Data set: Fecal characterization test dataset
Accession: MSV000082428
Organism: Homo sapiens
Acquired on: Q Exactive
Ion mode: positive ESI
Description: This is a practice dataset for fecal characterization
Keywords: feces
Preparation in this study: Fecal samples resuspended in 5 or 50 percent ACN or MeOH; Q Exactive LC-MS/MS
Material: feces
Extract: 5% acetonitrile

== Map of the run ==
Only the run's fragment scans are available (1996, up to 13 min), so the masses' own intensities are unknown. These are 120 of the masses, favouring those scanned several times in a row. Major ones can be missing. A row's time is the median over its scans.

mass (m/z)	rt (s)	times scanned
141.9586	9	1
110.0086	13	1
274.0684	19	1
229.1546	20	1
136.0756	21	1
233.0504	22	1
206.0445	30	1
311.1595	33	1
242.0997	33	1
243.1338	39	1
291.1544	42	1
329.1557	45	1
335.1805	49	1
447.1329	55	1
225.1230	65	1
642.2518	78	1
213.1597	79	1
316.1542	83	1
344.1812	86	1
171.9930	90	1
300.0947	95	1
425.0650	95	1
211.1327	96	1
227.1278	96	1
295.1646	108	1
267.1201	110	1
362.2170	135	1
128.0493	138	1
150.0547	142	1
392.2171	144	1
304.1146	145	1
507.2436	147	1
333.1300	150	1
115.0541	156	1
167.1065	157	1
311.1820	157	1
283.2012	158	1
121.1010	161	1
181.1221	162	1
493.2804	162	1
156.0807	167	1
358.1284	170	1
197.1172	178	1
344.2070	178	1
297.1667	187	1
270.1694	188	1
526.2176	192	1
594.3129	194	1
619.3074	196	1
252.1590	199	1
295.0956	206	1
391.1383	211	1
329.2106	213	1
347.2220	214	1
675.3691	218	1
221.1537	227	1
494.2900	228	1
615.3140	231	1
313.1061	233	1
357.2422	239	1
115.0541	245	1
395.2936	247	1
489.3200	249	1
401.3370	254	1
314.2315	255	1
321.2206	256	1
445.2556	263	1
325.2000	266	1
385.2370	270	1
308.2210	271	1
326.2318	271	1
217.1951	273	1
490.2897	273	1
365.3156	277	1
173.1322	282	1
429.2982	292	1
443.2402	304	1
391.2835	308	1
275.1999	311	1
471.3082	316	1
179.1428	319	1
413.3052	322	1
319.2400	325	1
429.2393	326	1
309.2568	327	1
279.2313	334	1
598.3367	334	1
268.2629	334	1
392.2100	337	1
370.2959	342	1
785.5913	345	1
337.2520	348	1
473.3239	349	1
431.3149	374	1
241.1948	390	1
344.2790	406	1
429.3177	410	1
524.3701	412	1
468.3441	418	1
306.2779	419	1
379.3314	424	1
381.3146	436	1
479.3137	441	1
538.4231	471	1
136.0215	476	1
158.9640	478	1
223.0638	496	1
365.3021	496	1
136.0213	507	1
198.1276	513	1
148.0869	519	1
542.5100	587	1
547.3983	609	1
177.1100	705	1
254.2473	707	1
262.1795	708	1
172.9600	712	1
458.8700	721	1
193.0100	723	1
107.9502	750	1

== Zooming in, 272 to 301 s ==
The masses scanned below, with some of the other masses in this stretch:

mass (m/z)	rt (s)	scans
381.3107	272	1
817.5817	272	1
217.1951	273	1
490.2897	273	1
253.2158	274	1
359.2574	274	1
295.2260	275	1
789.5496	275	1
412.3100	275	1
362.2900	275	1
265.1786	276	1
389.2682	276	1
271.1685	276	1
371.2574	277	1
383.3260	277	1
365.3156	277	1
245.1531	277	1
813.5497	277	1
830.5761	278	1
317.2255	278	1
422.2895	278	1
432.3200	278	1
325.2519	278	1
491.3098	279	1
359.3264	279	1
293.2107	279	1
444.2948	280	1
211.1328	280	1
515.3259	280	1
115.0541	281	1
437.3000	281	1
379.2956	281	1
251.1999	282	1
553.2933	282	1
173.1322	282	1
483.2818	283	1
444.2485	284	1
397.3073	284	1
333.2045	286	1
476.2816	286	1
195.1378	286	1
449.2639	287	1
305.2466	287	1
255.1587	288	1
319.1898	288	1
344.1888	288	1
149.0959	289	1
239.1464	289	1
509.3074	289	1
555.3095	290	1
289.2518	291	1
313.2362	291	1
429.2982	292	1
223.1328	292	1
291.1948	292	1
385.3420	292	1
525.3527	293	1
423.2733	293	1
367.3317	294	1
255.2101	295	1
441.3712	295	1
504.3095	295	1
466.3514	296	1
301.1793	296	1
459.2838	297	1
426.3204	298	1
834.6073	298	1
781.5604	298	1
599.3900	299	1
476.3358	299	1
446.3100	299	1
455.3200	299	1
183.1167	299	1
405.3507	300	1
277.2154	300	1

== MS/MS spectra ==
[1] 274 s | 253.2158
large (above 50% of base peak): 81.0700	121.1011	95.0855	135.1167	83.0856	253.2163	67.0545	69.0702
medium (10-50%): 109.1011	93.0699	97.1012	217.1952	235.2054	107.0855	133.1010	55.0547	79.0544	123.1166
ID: Level 3: related to FA 18:2;O, with -C2H4O (-44.0262 Da). (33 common, 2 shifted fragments) Formula C16H28O2, [M+H]+. The formula is firmer than the structure.
Peaks: 253.2163: C16H29O2+ precursor | 235.2054: C16H27O+ loss of H2O | 217.1952: C16H25+ loss of 2 H2O | 135.1167: C10H15+ loss of C6H14O2 | 133.1010: C10H13+ | 123.1166: C9H15+ loss of C7H14O2 | 121.1011: C9H13+ loss of C7H16O2 | 109.1011: C8H13+ loss of C8H16O2 | 107.0855: C8H11+ loss of C8H18O2 | 97.1012: C7H13+ loss of C9H16O2 | 95.0855: C7H11+ loss of C9H18O2 | 93.0699: C7H9+ loss of C9H20O2 | 83.0856: C6H11+ loss of C10H18O2 | 81.0700: C6H9+ loss of C10H20O2 | 79.0544: C6H7+ loss of C10H22O2 | 69.0702: C5H9+ loss of C11H20O2 | 67.0545: C5H7+ loss of C11H22O2 | 55.0547: C4H7+ loss of C12H22O2

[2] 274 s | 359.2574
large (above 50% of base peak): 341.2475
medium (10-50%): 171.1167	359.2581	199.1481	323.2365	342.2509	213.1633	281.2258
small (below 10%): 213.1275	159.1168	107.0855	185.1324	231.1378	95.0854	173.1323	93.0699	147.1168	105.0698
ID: The ion is C23H35O3+. Likely class: Steroids and steroid derivatives.
Peaks: 359.2581: C23H35O3+ precursor | 341.2475: C23H33O2+ loss of H2O | 323.2365: C23H31O+ loss of 2 H2O | 281.2258: C21H29+ loss of C2H6O3 | 231.1378: C15H19O2+ loss of C8H16O | 213.1633: C16H21+ loss of C7H14O3 | 213.1275: C15H17O+ loss of C8H18O2 | 199.1481: C15H19+ loss of C8H16O3 | 185.1324: C14H17+ loss of C9H18O3 | 173.1323: C13H17+ loss of C10H18O3 | 171.1167: C13H15+ loss of C10H20O3 | 159.1168: C12H15+ | 147.1168: C11H15+ | 107.0855: C8H11+ | 105.0698: C8H9+ | 95.0854: C7H11+ | 93.0699: C7H9+

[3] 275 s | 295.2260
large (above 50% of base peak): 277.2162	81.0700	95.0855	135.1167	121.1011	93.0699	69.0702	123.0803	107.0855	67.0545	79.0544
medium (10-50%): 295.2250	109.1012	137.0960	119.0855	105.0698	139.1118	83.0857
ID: The ion is C18H31O3+.
Peaks: 295.2250: C18H31O3+ precursor | 277.2162: C18H29O2+ loss of H2O | 139.1118: C9H15O+ loss of C9H16O2 | 137.0960: C9H13O+ loss of C9H18O2 | 135.1167: C10H15+ loss of C8H16O3 | 123.0803: C8H11O+ loss of C10H20O2 | 121.1011: C9H13+ loss of C9H18O3 | 119.0855: C9H11+ loss of C9H20O3 | 109.1012: C8H13+ loss of C10H18O3 | 107.0855: C8H11+ loss of C10H20O3 | 105.0698: C8H9+ loss of C10H22O3 | 95.0855: C7H11+ | 93.0699: C7H9+ | 83.0857: C6H11+ | 81.0700: C6H9+ | 79.0544: C6H7+ | 69.0702: C5H9+ | 67.0545: C5H7+

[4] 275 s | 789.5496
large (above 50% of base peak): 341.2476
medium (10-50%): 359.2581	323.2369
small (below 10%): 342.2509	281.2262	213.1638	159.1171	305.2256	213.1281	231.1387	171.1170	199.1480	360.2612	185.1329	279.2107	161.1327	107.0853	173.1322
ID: The ion is C46H77O10+. Likely class: Steroids and steroid derivatives.
Peaks: 359.2581: C23H35O3+ | 341.2476: C23H33O2+ | 323.2369: C23H31O+ | 305.2256: C23H29+ | 281.2262: C21H29+ | 213.1638: C16H21+ | 159.1171: C12H15+

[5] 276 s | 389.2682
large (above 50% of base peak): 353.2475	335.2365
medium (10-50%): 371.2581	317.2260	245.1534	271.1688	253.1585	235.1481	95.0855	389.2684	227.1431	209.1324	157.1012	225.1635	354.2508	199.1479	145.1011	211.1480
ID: The ion is C24H37O4+. Likely class: Steroids and steroid derivatives.
Peaks: 389.2684: C24H37O4+ precursor | 371.2581: C24H35O3+ loss of H2O | 353.2475: C24H33O2+ loss of 2 H2O | 335.2365: C24H31O+ loss of 3 H2O | 317.2260: C24H29+ | 271.1688: C18H23O2+ loss of C6H14O2 | 245.1534: C16H21O2+ loss of C8H16O2 | 227.1431: C16H19O+ loss of C8H18O3 | 225.1635: C17H21+ loss of C7H16O4 | 211.1480: C16H19+ loss of C8H18O4 | 209.1324: C16H17+ | 199.1479: C15H19+ loss of C9H18O4 | 157.1012: C12H13+ | 145.1011: C11H13+ | 95.0855: C7H11+

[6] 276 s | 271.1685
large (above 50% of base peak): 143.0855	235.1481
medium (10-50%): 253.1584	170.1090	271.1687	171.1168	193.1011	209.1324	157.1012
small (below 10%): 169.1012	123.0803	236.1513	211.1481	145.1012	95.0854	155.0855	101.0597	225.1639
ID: The ion is C18H23O2+.
Peaks: 271.1687: C18H23O2+ precursor | 253.1584: C18H21O+ loss of H2O | 235.1481: C18H19+ loss of 2 H2O | 225.1639: C17H21+ loss of CH2O2 | 211.1481: C16H19+ loss of C2H4O2 | 209.1324: C16H17+ loss of C2H6O2 | 193.1011: C15H13+ | 171.1168: C13H15+ loss of C5H8O2 | 170.1090: C13H14+• | 169.1012: C13H13+ loss of C5H10O2 | 157.1012: C12H13+ loss of C6H10O2 | 155.0855: C12H11+ loss of C6H12O2 | 145.1012: C11H13+ loss of C7H10O2 | 143.0855: C11H11+ loss of C7H12O2 | 123.0803: C8H11O+ loss of C10H12O | 101.0597: C5H9O2+ loss of C13H14 | 95.0854: C7H11+ loss of C11H12O2

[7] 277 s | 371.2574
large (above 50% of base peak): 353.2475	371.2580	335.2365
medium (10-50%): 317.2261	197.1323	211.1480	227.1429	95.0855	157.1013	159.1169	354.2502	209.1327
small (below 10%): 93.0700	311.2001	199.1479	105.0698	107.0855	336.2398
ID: The ion is C24H35O3+. Likely class: Steroids and steroid derivatives.
Peaks: 371.2580: C24H35O3+ precursor | 353.2475: C24H33O2+ loss of H2O | 335.2365: C24H31O+ loss of 2 H2O | 317.2261: C24H29+ loss of 3 H2O | 311.2001: C21H27O2+ loss of C3H8O | 227.1429: C16H19O+ loss of C8H16O2 | 211.1480: C16H19+ loss of C8H16O3 | 209.1327: C16H17+ loss of C8H18O3 | 199.1479: C15H19+ loss of C9H16O3 | 197.1323: C15H17+ loss of C9H18O3 | 159.1169: C12H15+ | 157.1013: C12H13+ | 107.0855: C8H11+ | 105.0698: C8H9+ | 95.0855: C7H11+ | 93.0700: C7H9+

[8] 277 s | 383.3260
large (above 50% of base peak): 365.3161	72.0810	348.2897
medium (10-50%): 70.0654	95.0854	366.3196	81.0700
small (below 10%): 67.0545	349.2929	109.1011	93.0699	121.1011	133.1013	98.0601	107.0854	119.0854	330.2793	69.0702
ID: Ion C22H43N2O3+, likely [M+H]+ of C22H42N2O3; structure open.
Peaks: 365.3161: C22H41N2O2+ loss of H2O | 348.2897: C22H38NO2+ loss of H2O + NH3 | 330.2793: C22H36NO+ loss of 2 H2O + NH3 | 133.1013: C10H13+ | 121.1011: C9H13+ | 119.0854: C9H11+ | 109.1011: C8H13+ | 107.0854: C8H11+ | 98.0601: C5H8NO+ | 95.0854: C7H11+ | 93.0699: C7H9+ | 81.0700: C6H9+ | 72.0810: C4H10N+ | 70.0654: C4H8N+ | 69.0702: C5H9+ | 67.0545: C5H7+

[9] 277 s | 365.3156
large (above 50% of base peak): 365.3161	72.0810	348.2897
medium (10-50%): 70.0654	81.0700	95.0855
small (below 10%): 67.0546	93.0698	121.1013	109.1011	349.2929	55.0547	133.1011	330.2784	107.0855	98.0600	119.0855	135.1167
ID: Elutes with scan 8, and the two masses fit one molecule, C22H42N2O3, as [M+H]+ there and [M+H-H2O]+ here. So this ion is probably C22H41N2O2+.
Peaks: 365.3161: C22H41N2O2+ precursor | 348.2897: C22H38NO2+ loss of NH3 | 330.2784: C22H36NO+ loss of H2O + NH3 | 135.1167: C10H15+ | 133.1011: C10H13+ | 121.1013: C9H13+ | 119.0855: C9H11+ | 109.1011: C8H13+ | 107.0855: C8H11+ | 98.0600: C5H8NO+ | 95.0855: C7H11+ | 93.0698: C7H9+ | 81.0700: C6H9+ | 72.0810: C4H10N+ | 70.0654: C4H8N+ | 67.0546: C5H7+ | 55.0547: C4H7+

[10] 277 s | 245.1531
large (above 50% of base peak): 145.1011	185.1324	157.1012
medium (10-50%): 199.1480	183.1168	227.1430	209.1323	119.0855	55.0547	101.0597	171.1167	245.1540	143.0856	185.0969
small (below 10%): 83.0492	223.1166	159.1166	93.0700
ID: The ion is C16H21O2+.
Peaks: 245.1540: C16H21O2+ precursor | 227.1430: C16H19O+ loss of H2O | 209.1323: C16H17+ loss of 2 H2O | 199.1480: C15H19+ loss of CH2O2 | 185.1324: C14H17+ loss of C2H4O2 | 185.0969: C13H13O+ loss of C3H8O | 183.1168: C14H15+ loss of C2H6O2 | 171.1167: C13H15+ loss of C3H6O2 | 159.1166: C12H15+ loss of C4H6O2 | 157.1012: C12H13+ loss of C4H8O2 | 145.1011: C11H13+ loss of C5H8O2 | 143.0856: C11H11+ loss of C5H10O2 | 119.0855: C9H11+ loss of C7H10O2 | 101.0597: C5H9O2+ loss of C11H12 | 93.0700: C7H9+ loss of C9H12O2 | 83.0492: C5H7O+ loss of C11H14O | 55.0547: C4H7+ loss of C12H14O2

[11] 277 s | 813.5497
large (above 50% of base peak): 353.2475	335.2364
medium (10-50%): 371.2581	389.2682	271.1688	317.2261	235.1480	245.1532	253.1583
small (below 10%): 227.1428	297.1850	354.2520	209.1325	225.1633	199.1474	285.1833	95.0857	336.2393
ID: The ion is C48H77O10+. Likely class: Steroids and steroid derivatives.
Peaks: 389.2682: C24H37O4+ | 371.2581: C24H35O3+ | 353.2475: C24H33O2+ | 335.2364: C24H31O+ | 317.2261: C24H29+ | 297.1850: C20H25O2+ | 271.1688: C18H23O2+ | 253.1583: C18H21O+ | 245.1532: C16H21O2+ | 235.1480: C18H19+ | 227.1428: C16H19O+ | 225.1633: C17H21+ | 209.1325: C16H17+ | 199.1474: C15H19+ | 95.0857: C7H11+

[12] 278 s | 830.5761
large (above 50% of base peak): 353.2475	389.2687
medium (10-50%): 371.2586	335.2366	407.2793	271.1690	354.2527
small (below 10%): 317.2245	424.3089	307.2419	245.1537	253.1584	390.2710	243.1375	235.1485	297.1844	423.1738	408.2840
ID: Likely 3-Dehydrocholic acid, CC(CCC(=O)O)C1CCC2C3C(O)CC4CC(=O)CCC4(C)C3CC(O)C12C or a close isomer (C24H38O5, [2M+NH4]+). Likely class: Steroids and steroid derivatives. This ion alone may not settle the call.
Peaks: 407.2793: C24H39O5+ | 389.2687: C24H37O4+ | 371.2586: C24H35O3+ | 353.2475: C24H33O2+ | 335.2366: C24H31O+ | 307.2419: C23H31+ | 271.1690: C18H23O2+ | 253.1584: C18H21O+ | 245.1537: C16H21O2+ | 243.1375: C16H19O2+ | 235.1485: C18H19+

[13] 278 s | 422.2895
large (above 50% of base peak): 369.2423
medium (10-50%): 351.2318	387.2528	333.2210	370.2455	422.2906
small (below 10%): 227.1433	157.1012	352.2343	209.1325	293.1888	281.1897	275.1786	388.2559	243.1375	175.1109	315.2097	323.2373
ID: Ion C24H40NO5+, likely [M+NH4]+ of C24H36O5; structure open. Likely class: Steroids and steroid derivatives.
Possible structures for C24H36O5 [M+NH4]+ (probability): 12alpha-hydroxy-3,7-diketocholanic acid, CC(CCC(=O)O)C1CCC2C3C(=O)CC4CC(=O)CCC4(C)C3CC(O)C12C, p=0.21 | 6,7-diketolithocholic acid, CC(CCC(=O)O)C1CCC2C3C(=O)C(=O)C4CC(O)CCC4(C)C3CCC12C, p=0.05 | CC(CCC(=O)O)C1CCC2C3CC(=O)C4=CC(O)CCC4(C)C3CC(O)C12C, p=0.03 | not listed, p=0.71
Peaks: 422.2906: C24H40NO5+ precursor | 387.2528: C24H35O4+ loss of H2O + NH3 | 369.2423: C24H33O3+ loss of 2 H2O + NH3 | 351.2318: C24H31O2+ | 333.2210: C24H29O+ | 293.1888: C21H25O+ | 227.1433: C16H19O+ | 209.1325: C16H17+ | 157.1012: C12H13+

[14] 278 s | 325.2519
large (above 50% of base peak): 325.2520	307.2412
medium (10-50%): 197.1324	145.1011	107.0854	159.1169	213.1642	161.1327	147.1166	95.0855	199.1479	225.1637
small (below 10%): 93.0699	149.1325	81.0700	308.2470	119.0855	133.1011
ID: The ion is C23H33O+.
Peaks: 325.2520: C23H33O+ precursor | 307.2412: C23H31+ loss of H2O | 225.1637: C17H21+ loss of C6H12O | 213.1642: C16H21+ loss of C7H12O | 199.1479: C15H19+ loss of C8H14O | 197.1324: C15H17+ loss of C8H16O | 161.1327: C12H17+ loss of C11H16O | 159.1169: C12H15+ loss of C11H18O | 149.1325: C11H17+ loss of C12H16O | 147.1166: C11H15+ loss of C12H18O | 145.1011: C11H13+ loss of C12H20O | 133.1011: C10H13+ loss of C13H20O | 119.0855: C9H11+ | 107.0854: C8H11+ | 95.0855: C7H11+ | 93.0699: C7H9+ | 81.0700: C6H9+

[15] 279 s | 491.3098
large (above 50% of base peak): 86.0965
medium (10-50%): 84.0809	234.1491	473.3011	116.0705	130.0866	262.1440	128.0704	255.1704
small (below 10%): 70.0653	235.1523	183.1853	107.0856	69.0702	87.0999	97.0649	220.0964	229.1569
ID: Best ion formula, uncertain: C27H43N2O6+. A better scan would help confirm this.
Peaks: 473.3011: C27H41N2O5+ loss of H2O | 262.1440: C15H20NO3+ | 255.1704: C13H23N2O3+ | 234.1491: C14H20NO2+ | 220.0964: C12H14NO3+ | 183.1853: C11H23N2+ | 130.0866: C6H12NO2+ | 128.0704: C6H10NO2+ | 116.0705: C5H10NO2+ | 107.0856: C8H11+ | 97.0649: C6H9O+ | 86.0965: C5H12N+ | 84.0809: C5H10N+ | 70.0653: C4H8N+ | 69.0702: C5H9+

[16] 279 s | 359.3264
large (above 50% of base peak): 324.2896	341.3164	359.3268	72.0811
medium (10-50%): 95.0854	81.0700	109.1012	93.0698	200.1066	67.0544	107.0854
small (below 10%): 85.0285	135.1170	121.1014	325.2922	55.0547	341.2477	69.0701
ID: Ion C20H43N2O3+, likely [M+H]+ of C20H42N2O3; structure open.
Possible structures for C20H42N2O3 [M+H]+ (probability): NCCCCNC(=O)CCCCCCCCC(O)CCCCCCO (in silico), p=0.07 | NCCCCNC(=O)CCCCCCCC(O)CCCCCCCO (in silico), p=0.04 | not listed, p=0.89
Peaks: 359.3268: C20H43N2O3+ precursor | 341.3164: C20H41N2O2+ loss of H2O | 324.2896: C20H38NO2+ loss of H2O + NH3 | 135.1170: C10H15+ | 121.1014: C9H13+ | 109.1012: C8H13+ | 107.0854: C8H11+ | 95.0854: C7H11+ | 93.0698: C7H9+ | 85.0285: C4H5O2+ | 81.0700: C6H9+ | 72.0811: C4H10N+ | 69.0701: C5H9+ | 67.0544: C5H7+ | 55.0547: C4H7+

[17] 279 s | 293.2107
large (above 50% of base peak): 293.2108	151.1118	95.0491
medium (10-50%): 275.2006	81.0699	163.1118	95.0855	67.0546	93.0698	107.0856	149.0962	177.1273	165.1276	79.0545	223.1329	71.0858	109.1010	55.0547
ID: The ion is C18H29O3+.
Peaks: 293.2108: C18H29O3+ precursor | 275.2006: C18H27O2+ loss of H2O | 223.1329: C13H19O3+ loss of C5H10 | 177.1273: C12H17O+ loss of C6H12O2 | 165.1276: C11H17O+ loss of C7H12O2 | 163.1118: C11H15O+ loss of C7H14O2 | 151.1118: C10H15O+ loss of C8H14O2 | 149.0962: C10H13O+ loss of C8H16O2 | 109.1010: C8H13+ loss of C10H16O3 | 107.0856: C8H11+ loss of C10H18O3 | 95.0855: C7H11+ loss of C11H18O3 | 95.0491: C6H7O+ loss of C12H22O2 | 93.0698: C7H9+ | 81.0699: C6H9+ | 79.0545: C6H7+ | 71.0858: C5H11+ | 67.0546: C5H7+ | 55.0547: C4H7+

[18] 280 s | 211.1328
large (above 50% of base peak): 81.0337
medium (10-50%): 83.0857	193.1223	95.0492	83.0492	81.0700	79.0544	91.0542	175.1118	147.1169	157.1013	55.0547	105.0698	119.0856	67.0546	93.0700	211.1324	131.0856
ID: The ion is C12H19O3+.
Peaks: 211.1324: C12H19O3+ precursor | 193.1223: C12H17O2+ loss of H2O | 175.1118: C12H15O+ loss of 2 H2O | 157.1013: C12H13+ loss of 3 H2O | 147.1169: C11H15+ loss of CH2O2 + H2O | 131.0856: C10H11+ | 119.0856: C9H11+ loss of C3H8O3 | 105.0698: C8H9+ loss of C4H10O3 | 95.0492: C6H7O+ loss of C6H12O2 | 93.0700: C7H9+ loss of C5H10O3 | 91.0542: C7H7+ loss of C5H12O3 | 83.0857: C6H11+ loss of C6H8O3 | 83.0492: C5H7O+ loss of C7H12O2 | 81.0700: C6H9+ loss of C6H10O3 | 81.0337: C5H5O+ loss of C7H14O2 | 79.0544: C6H7+ loss of C6H12O3 | 67.0546: C5H7+ loss of C7H12O3 | 55.0547: C4H7+ loss of C8H12O3

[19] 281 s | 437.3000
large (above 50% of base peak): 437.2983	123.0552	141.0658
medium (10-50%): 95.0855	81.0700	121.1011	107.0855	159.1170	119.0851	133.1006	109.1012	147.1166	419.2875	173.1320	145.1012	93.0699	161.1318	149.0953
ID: Formula C24H40N2O5 ([M+H]+), rings plus double bonds: 6. No structure assigned.
Peaks: 437.2983: C24H41N2O5+ precursor | 173.1320: C13H17+ | 161.1318: C12H17+ | 159.1170: C12H15+ | 149.0953: C10H13O+ | 147.1166: C11H15+ | 145.1012: C11H13+ | 141.0658: C6H9N2O2+ | 133.1006: C10H13+ | 123.0552: C6H7N2O+ | 121.1011: C9H13+ | 119.0851: C9H11+ | 109.1012: C8H13+ | 107.0855: C8H11+ | 95.0855: C7H11+ | 93.0699: C7H9+ | 81.0700: C6H9+

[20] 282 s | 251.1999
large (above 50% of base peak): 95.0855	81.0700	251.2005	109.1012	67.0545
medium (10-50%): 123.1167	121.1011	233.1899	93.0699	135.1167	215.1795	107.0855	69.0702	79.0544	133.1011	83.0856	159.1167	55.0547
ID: The ion is C16H27O2+. Likely class: Fatty Acyls.
Peaks: 251.2005: C16H27O2+ precursor | 233.1899: C16H25O+ loss of H2O | 215.1795: C16H23+ loss of 2 H2O | 135.1167: C10H15+ loss of C6H12O2 | 133.1011: C10H13+ loss of C6H14O2 | 123.1167: C9H15+ loss of C7H12O2 | 121.1011: C9H13+ loss of C7H14O2 | 109.1012: C8H13+ loss of C8H14O2 | 107.0855: C8H11+ loss of C8H16O2 | 95.0855: C7H11+ loss of C9H16O2 | 93.0699: C7H9+ loss of C9H18O2 | 83.0856: C6H11+ loss of C10H16O2 | 81.0700: C6H9+ loss of C10H18O2 | 79.0544: C6H7+ loss of C10H20O2 | 69.0702: C5H9+ loss of C11H18O2 | 67.0545: C5H7+ loss of C11H20O2 | 55.0547: C4H7+ loss of C12H20O2

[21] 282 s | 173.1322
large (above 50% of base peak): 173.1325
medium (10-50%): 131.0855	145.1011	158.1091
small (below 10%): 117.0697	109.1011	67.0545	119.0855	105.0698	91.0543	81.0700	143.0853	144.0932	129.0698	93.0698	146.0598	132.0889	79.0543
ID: The ion is C13H17+.
Peaks: 173.1325: C13H17+ precursor | 158.1091: C12H14+• | 145.1011: C11H13+ loss of C2H4 | 143.0853: C11H11+ loss of C2H6 | 131.0855: C10H11+ loss of C3H6 | 129.0698: C10H9+ loss of C3H8 | 119.0855: C9H11+ loss of C4H6 | 117.0697: C9H9+ loss of C4H8 | 109.1011: C8H13+ loss of C5H4 | 105.0698: C8H9+ loss of C5H8 | 93.0698: C7H9+ loss of C6H8 | 91.0543: C7H7+ loss of C6H10 | 81.0700: C6H9+ loss of C7H8 | 79.0543: C6H7+ loss of C7H10 | 67.0545: C5H7+ loss of C8H10

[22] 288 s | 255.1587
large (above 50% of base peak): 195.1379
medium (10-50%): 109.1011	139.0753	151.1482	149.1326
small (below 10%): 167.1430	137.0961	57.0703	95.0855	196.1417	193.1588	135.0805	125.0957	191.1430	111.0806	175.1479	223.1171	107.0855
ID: Ion C14H23O4+, likely [M+H]+ of C14H22O4; structure open.
Peaks: 195.1379: C12H19O2+ loss of C2H4O2 | 193.1588: C13H21O+ loss of CH2O3 | 191.1430: C13H19O+ loss of CH2O2 + H2O | 167.1430: C11H19O+ loss of C3H4O3 | 151.1482: C11H19+ loss of C3H4O4 | 149.1326: C11H17+ loss of C3H6O4 | 139.0753: C8H11O2+ loss of C6H12O2 | 137.0961: C9H13O+ loss of C5H10O3 | 135.0805: C9H11O+ loss of C5H12O3 | 125.0957: C8H13O+ loss of C6H10O3 | 111.0806: C7H11O+ loss of C7H12O3 | 109.1011: C8H13+ loss of C6H10O4 | 95.0855: C7H11+ loss of C7H12O4 | 57.0703: C4H9+ loss of C10H14O4

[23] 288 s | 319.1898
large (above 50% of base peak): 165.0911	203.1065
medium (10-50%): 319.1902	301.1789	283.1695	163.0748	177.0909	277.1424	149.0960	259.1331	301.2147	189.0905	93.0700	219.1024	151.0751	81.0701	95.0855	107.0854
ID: The ion is C19H27O4+.
Peaks: 319.1902: C19H27O4+ precursor | 301.1789: C19H25O3+ loss of H2O | 283.1695: C19H23O2+ loss of 2 H2O | 277.1424: C16H21O4+ loss of C3H6 | 259.1331: C16H19O3+ loss of C3H8O | 219.1024: C13H15O3+ loss of C6H12O | 203.1065: C13H15O2+ loss of C6H12O2 | 189.0905: C12H13O2+ loss of C7H14O2 | 177.0909: C11H13O2+ loss of C8H14O2 | 165.0911: C10H13O2+ loss of C9H14O2 | 163.0748: C10H11O2+ loss of C9H16O2 | 151.0751: C9H11O2+ loss of C10H16O2 | 149.0960: C10H13O+ loss of C9H14O3 | 107.0854: C8H11+ | 95.0855: C7H11+ | 93.0700: C7H9+ | 81.0701: C6H9+

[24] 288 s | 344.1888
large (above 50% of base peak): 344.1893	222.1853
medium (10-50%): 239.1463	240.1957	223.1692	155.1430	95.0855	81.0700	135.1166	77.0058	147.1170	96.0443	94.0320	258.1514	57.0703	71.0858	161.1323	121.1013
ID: Ion C17H30NO4S+, likely [M+H]+ of C17H29NO4S; structure open. Likely class: Carboxylic acids and derivatives.
Peaks: 344.1893: C17H30NO4S+ precursor | 258.1514: C13H24NO2S+ loss of C4H6O2 | 240.1957: C14H26NO2+ loss of C3H4O2S | 239.1463: C14H23OS+ loss of C3H7NO3 | 223.1692: C14H23O2+ loss of C3H7NO2S | 222.1853: C14H24NO+ loss of C3H6O3S | 161.1323: C12H17+ loss of C5H13NO4S | 155.1430: C10H19O+ loss of C7H11NO3S | 147.1170: C11H15+ loss of C6H15NO4S | 135.1166: C10H15+ | 121.1013: C9H13+ | 96.0443: C5H6NO+ | 95.0855: C7H11+ | 94.0320: C2H8NOS+ | 81.0700: C6H9+ | 77.0058: C2H5OS+ | 71.0858: C5H11+ | 57.0703: C4H9+

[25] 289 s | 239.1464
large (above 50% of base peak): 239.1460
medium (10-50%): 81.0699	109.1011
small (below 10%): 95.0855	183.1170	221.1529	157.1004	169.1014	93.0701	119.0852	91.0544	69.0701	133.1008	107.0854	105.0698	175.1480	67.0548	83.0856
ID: Best ion formula, uncertain: C14H23OS+.
Peaks: 239.1460: C14H23OS+ precursor | 175.1480: C13H19+ loss of CH4OS | 157.1004: C12H13+ | 133.1008: C10H13+ loss of C4H10OS | 119.0852: C9H11+ loss of C5H12OS | 109.1011: C8H13+ loss of C6H10OS | 107.0854: C8H11+ loss of C6H12OS | 105.0698: C8H9+ loss of C6H14OS | 95.0855: C7H11+ loss of C7H12OS | 93.0701: C7H9+ loss of C7H14OS | 91.0544: C7H7+ loss of C7H16OS | 83.0856: C6H11+ loss of C8H12OS | 81.0699: C6H9+ loss of C8H14OS | 69.0701: C5H9+ loss of C9H14OS | 67.0548: C5H7+ loss of C9H16OS

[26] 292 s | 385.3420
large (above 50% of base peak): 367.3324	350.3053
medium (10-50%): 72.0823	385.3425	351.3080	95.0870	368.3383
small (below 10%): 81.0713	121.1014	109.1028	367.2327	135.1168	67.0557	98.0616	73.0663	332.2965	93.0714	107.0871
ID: Ion C22H45N2O3+, likely [M+H]+ of C22H44N2O3; structure open. A better scan would help confirm this.
Peaks: 385.3425: C22H45N2O3+ precursor | 367.3324: C22H43N2O2+ loss of H2O | 350.3053: C22H40NO2+ loss of H2O + NH3 | 135.1168: C10H15+ | 121.1014: C9H13+

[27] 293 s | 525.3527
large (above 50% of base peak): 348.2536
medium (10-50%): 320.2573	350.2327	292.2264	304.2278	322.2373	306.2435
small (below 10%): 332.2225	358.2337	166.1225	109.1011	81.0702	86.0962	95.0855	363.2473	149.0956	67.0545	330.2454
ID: Tentative formulas, best first: C28H49N2O7+ 0.59. If C28H49N2O7+: assigned product ions: 363.2473 C17H35N2O6+, 350.2327 C20H32NO4+, 348.2536 C21H34NO3+, 332.2225 C20H30NO3+, 322.2373 C19H32NO3+, 320.2573 C20H34NO2+, 306.2435 C19H32NO2+, 304.2278 C19H30NO2+, 292.2264 C18H30NO2+, 166.1225 C10H16NO+, 149.0956 C10H13O+, 109.1011 C8H13+, 95.0855 C7H11+, 86.0962 C5H12N+, 81.0702 C6H9+, 67.0545 C5H7+.

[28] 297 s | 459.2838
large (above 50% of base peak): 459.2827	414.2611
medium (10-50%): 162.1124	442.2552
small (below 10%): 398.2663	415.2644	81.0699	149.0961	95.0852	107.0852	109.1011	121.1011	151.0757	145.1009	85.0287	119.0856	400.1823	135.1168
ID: Ion C24H40N2NaO5+, likely [M+Na]+ of C24H40N2O5; structure open.
Peaks: 459.2827: C24H40N2NaO5+ precursor | 442.2552: C24H37NNaO5+ loss of NH3 | 414.2611: C23H37NNaO4+ loss of CH3NO | 398.2663: C23H37NNaO3+ loss of CH3NO2 | 162.1124: C7H16NO3+ | 149.0961: C10H13O+ | 107.0852: C8H11+ | 95.0852: C7H11+ | 81.0699: C6H9+

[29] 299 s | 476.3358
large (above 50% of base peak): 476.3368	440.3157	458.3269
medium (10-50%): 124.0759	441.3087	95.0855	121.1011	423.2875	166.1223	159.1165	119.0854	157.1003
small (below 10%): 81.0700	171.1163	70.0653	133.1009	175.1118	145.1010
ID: The ion is C28H46NO5+.
Peaks: 476.3368: C28H46NO5+ precursor | 458.3269: C28H44NO4+ loss of H2O | 440.3157: C28H42NO3+ loss of 2 H2O | 423.2875: C28H39O3+ loss of 2 H2O + NH3 | 175.1118: C12H15O+ | 171.1163: C13H15+ | 166.1223: C10H16NO+ | 159.1165: C12H15+ | 157.1003: C12H13+ | 145.1010: C11H13+ | 133.1009: C10H13+ | 124.0759: C7H10NO+ | 121.1011: C9H13+ | 119.0854: C9H11+ | 95.0855: C7H11+ | 81.0700: C6H9+ | 70.0653: C4H8N+

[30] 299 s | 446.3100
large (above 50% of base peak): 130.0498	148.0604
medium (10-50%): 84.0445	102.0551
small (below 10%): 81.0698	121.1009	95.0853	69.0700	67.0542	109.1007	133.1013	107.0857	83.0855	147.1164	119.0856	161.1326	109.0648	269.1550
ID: Ion C23H44NO7+, likely [M+H]+ of C23H43NO7; structure open. Likely class: Carboxylic acids and derivatives.
Possible structures for C23H43NO7 [M+H]+ (probability): CCCCCCCCC(O)C(O)CCCCCCCC(=O)NC(CCC(=O)O)C(=O)O (in silico), p=0.06 | O=C(O)CCC(NC(=O)CC(O)CCCCCCCCCCCCCCCO)C(=O)O (in silico), p=0.05 | CCCCCC(OC(=O)CCC(N)C(=O)O)C(O)CCCCCCCCCCC(=O)O, p=0.05 | not listed, p=0.84
Peaks: 148.0604: C5H10NO4+ | 130.0498: C5H8NO3+ | 121.1009: C9H13+ | 102.0551: C4H8NO2+ | 84.0445: C4H6NO+ | 81.0698: C6H9+

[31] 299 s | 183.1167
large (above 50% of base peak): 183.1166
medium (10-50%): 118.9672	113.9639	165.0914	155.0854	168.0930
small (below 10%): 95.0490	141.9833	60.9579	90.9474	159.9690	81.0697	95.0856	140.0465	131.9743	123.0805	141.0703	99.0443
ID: Best ion formula, uncertain: C14H15+. The call may need more than this one scan.

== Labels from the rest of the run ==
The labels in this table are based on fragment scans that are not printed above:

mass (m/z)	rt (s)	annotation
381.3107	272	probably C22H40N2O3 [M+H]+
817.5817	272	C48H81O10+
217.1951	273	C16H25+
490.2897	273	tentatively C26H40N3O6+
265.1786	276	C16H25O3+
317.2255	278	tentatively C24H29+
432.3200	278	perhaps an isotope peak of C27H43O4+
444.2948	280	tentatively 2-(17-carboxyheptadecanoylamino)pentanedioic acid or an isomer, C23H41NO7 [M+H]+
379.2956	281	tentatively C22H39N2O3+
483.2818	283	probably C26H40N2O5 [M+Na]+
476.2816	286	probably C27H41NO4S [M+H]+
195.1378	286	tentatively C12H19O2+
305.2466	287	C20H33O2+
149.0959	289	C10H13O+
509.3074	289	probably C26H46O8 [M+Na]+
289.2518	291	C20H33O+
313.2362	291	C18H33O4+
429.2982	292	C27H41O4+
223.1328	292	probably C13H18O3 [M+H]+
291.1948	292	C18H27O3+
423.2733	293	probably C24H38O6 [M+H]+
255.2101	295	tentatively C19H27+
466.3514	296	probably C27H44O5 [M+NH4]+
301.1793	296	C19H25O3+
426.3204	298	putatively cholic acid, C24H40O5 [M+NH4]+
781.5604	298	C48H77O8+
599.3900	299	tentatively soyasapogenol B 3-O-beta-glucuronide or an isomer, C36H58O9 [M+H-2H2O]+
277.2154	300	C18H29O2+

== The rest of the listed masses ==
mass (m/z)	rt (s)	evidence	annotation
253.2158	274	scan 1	probably C16H28O2 [M+H]+
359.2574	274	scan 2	C23H35O3+
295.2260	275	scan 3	C18H31O3+
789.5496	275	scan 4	C46H77O10+
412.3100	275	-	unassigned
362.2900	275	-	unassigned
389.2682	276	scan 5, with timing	probably [M+H-H2O]+ of the molecule that gives 830.5761 (likely 3-Dehydrocholic acid or an isomer)
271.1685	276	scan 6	C18H23O2+
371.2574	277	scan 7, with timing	probably [M+H-2H2O]+ of the molecule that gives 830.5761 (likely 3-Dehydrocholic acid or an isomer)
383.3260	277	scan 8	probably C22H42N2O3 [M+H]+
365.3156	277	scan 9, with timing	probably [M+H-H2O]+ of the molecule that gives 383.3260 (C22H42N2O3)
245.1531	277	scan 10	C16H21O2+
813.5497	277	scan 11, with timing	probably [2M+H]+ of the molecule that gives 830.5761 (likely 3-Dehydrocholic acid or an isomer)
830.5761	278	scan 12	likely 3-Dehydrocholic acid or an isomer, C24H38O5 [2M+NH4]+
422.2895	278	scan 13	probably C24H36O5 [M+NH4]+
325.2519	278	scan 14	C23H33O+
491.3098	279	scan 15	tentatively C27H43N2O6+
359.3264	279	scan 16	probably C20H42N2O3 [M+H]+
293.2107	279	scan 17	C18H29O3+
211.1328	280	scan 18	C12H19O3+
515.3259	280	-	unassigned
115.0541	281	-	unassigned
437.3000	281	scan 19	probably C24H40N2O5 [M+H]+
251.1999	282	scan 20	C16H27O2+
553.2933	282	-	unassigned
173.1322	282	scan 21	C13H17+
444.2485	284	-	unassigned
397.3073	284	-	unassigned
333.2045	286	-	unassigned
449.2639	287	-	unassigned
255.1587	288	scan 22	probably C14H22O4 [M+H]+
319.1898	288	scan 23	C19H27O4+
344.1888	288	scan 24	probably C17H29NO4S [M+H]+
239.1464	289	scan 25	tentatively C14H23OS+
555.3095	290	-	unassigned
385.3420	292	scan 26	probably C22H44N2O3 [M+H]+
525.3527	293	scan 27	unassigned
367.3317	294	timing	probably [M+H-H2O]+ of the molecule that gives 385.3420 (C22H44N2O3)
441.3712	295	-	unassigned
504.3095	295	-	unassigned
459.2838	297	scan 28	probably C24H40N2O5 [M+Na]+
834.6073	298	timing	probably [2M+NH4]+ of the molecule that gives 426.3204 (putatively cholic acid)
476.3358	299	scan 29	C28H46NO5+
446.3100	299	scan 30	probably C23H43NO7 [M+H]+
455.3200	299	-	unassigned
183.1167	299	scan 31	tentatively C14H15+
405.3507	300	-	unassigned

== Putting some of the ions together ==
- At 277 s, 2 masses probably come from one molecule, C22H42N2O3: 383.3260 [M+H]+ and 365.3156 [M+H-H2O]+.
- At 278 s, 4 masses probably come from one molecule, likely 3-Dehydrocholic acid or an isomer (C24H38O5): 830.5761 [2M+NH4]+, 389.2682 [M+H-H2O]+, 371.2574 [M+H-2H2O]+ and 813.5497 [2M+H]+.
- At 292 s, 2 masses probably come from one molecule, C22H44N2O3: 385.3420 [M+H]+ and 367.3317 [M+H-H2O]+.
- At 298 s, 2 masses probably come from one molecule, putatively cholic acid (C24H40O5): 426.3204 [M+NH4]+ and 834.6073 [2M+NH4]+.